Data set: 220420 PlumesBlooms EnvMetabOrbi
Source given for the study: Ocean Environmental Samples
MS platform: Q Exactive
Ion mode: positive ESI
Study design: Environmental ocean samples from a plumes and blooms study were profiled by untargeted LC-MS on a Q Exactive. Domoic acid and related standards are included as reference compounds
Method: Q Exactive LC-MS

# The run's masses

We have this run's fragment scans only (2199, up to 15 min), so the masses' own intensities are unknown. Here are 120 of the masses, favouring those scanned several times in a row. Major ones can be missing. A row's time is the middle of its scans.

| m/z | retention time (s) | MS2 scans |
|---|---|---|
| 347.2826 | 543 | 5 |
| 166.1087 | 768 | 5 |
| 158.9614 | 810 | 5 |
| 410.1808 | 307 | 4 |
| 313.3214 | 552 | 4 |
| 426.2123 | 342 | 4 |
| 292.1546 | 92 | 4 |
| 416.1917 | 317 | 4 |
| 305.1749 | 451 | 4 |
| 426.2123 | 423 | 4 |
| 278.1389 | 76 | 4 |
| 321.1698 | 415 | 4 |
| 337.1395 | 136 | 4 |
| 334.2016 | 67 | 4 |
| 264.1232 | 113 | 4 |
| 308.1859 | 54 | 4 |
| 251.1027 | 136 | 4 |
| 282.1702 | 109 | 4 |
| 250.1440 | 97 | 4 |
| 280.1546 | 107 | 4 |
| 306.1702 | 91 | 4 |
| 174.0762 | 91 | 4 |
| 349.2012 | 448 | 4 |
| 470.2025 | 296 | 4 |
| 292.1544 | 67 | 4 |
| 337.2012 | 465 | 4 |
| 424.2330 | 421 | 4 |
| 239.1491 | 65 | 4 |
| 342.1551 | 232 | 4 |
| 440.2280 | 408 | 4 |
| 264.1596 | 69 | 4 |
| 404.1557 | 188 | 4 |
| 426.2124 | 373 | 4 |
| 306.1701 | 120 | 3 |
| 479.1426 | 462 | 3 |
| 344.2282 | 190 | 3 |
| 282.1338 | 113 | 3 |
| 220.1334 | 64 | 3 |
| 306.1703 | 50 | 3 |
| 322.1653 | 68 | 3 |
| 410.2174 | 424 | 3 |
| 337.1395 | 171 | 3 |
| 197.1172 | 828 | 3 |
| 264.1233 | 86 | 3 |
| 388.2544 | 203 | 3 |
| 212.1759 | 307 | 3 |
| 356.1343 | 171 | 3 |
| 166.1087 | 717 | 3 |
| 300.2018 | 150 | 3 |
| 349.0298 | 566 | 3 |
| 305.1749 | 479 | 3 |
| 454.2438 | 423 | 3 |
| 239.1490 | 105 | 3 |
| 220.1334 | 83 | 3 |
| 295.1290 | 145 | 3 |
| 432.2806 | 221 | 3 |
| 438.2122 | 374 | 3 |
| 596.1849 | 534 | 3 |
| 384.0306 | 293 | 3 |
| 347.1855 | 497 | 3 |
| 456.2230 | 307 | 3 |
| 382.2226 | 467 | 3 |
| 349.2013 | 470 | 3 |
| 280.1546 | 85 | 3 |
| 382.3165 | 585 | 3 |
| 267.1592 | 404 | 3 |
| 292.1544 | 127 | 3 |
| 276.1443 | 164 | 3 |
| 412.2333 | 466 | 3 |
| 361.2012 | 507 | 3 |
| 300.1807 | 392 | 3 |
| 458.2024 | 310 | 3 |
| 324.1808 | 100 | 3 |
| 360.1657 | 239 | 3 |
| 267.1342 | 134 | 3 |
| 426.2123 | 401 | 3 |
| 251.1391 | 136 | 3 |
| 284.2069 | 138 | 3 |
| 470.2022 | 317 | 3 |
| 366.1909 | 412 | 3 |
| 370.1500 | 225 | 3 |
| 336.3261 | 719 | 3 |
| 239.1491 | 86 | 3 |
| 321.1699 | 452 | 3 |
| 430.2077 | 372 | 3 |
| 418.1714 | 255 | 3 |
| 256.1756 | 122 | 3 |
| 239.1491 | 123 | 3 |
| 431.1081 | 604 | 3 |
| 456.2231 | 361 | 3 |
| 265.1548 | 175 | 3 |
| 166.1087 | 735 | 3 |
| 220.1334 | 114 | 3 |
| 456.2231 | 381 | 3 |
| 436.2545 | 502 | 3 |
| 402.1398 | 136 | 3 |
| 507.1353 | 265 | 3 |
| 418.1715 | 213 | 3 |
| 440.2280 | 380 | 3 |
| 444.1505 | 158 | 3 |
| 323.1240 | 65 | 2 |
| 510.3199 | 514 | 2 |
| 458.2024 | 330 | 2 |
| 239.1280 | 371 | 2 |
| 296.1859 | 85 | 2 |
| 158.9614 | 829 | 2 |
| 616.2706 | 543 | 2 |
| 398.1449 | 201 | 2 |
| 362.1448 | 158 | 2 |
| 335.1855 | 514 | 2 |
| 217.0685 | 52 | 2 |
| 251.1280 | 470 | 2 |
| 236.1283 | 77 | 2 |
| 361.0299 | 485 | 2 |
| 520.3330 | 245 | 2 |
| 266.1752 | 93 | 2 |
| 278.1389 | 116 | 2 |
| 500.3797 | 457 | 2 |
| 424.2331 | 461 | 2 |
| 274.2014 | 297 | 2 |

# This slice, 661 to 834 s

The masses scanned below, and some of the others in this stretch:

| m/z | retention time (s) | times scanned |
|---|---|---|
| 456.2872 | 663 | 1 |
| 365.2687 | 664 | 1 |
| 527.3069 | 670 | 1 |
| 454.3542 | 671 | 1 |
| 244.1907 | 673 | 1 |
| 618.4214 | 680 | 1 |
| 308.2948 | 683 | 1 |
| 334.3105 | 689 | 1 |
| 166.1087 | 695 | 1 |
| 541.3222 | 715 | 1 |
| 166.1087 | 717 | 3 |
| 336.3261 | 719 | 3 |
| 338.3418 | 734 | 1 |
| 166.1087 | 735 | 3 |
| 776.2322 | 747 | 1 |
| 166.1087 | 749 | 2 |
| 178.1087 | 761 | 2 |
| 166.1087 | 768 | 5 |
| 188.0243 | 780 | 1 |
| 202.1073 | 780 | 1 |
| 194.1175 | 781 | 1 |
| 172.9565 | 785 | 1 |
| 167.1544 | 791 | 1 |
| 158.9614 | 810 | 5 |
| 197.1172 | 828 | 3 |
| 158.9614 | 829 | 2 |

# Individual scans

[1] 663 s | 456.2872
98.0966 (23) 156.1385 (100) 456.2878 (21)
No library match. No formula scored well. Fragments with one fitting formula: 156.1385 C9H18NO+, 98.0966 C6H12N+.

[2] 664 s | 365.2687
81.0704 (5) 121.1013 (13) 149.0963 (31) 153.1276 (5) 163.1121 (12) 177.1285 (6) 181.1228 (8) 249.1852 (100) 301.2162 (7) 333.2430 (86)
The ion is C22H37O4+.
Annotated peaks: 81.0704 C6H9+ | 121.1013 C9H13+ | 149.0963 C10H13O+ | 153.1276 C10H17O+ | 163.1121 C11H15O+ | 177.1285 C12H17O+ | 181.1228 C11H17O2+ | 249.1852 C16H25O2+ | 301.2162 C20H29O2+ | 333.2430 C21H33O3+ (loss of CH4O)

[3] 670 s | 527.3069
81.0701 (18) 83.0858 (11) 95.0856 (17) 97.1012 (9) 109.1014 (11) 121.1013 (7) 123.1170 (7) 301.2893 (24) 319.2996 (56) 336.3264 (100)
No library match. No formula scored well. Fragments with one fitting formula: 123.1170 C9H15+, 121.1013 C9H13+, 109.1014 C8H13+, 97.1012 C7H13+, 95.0856 C7H11+, 83.0858 C6H11+, 81.0701 C6H9+.

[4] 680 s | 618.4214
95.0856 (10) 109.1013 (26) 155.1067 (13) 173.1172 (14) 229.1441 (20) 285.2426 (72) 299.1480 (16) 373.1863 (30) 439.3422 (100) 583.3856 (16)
Ion C32H60NO10+, likely [M+NH4]+ of C32H56O10; structure open.
Annotated peaks: 95.0856 C7H11+ | 109.1013 C8H13+ | 155.1067 C9H15O2+ | 173.1172 C9H17O3+ | 229.1441 C12H21O4+ | 285.2426 C17H33O3+ | 373.1863 C18H29O8+ | 439.3422 C26H47O5+ | 583.3856 C32H55O9+ (loss of H2O + NH3)

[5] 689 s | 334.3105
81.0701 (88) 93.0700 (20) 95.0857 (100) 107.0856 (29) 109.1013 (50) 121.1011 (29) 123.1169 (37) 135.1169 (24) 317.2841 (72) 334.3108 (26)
The ion is C22H40NO+.
Annotated peaks: 81.0701 C6H9+ | 93.0700 C7H9+ | 95.0857 C7H11+ | 107.0856 C8H11+ | 109.1013 C8H13+ | 121.1011 C9H13+ | 123.1169 C9H15+ | 135.1169 C10H15+ | 317.2841 C22H37O+ (loss of NH3) | 334.3108 C22H40NO+ precursor

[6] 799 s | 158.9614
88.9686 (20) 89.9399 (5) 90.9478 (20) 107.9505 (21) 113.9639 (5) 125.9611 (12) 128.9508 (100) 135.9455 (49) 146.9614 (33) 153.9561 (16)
Reads as salt cluster ion.

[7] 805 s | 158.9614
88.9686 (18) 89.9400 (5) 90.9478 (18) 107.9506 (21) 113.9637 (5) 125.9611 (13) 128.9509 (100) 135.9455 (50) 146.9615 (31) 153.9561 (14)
Reads as salt cluster ion.

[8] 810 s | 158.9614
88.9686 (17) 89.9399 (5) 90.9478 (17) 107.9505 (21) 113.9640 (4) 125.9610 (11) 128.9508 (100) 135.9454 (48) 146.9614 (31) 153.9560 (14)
Reads as salt cluster ion.

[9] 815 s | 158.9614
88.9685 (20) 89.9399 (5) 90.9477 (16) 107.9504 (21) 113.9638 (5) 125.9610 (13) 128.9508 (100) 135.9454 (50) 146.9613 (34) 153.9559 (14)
Reads as salt cluster ion.

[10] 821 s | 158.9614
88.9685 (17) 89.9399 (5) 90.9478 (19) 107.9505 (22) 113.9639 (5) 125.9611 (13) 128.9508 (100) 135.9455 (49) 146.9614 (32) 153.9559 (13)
Reads as salt cluster ion.

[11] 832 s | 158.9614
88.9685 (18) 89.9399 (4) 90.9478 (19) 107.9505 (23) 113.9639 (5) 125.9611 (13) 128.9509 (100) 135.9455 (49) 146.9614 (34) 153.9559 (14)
Reads as salt cluster ion.

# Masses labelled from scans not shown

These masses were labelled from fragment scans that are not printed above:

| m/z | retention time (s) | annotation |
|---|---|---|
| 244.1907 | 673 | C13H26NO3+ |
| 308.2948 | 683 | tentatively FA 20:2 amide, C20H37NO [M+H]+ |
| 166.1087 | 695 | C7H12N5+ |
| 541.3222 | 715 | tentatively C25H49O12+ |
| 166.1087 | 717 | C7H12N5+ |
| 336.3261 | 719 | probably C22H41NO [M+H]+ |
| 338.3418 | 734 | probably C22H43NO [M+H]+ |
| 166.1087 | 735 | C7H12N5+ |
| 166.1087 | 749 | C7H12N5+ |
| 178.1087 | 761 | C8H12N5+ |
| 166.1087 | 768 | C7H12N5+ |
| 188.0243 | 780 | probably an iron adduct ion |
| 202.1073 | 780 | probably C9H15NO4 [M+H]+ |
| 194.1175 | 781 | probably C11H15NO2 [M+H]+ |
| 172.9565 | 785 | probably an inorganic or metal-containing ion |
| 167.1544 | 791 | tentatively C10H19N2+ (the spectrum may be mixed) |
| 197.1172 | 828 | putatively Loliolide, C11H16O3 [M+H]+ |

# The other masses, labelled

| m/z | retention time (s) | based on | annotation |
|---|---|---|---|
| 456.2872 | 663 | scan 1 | no label |
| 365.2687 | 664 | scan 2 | C22H37O4+ |
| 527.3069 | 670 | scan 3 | no label |
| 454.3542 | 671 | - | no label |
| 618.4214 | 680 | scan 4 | probably C32H56O10 [M+NH4]+ |
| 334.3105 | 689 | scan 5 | C22H40NO+ |
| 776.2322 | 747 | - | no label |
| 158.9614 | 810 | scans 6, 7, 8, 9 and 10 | probably a salt cluster ion |
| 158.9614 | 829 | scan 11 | probably a salt cluster ion |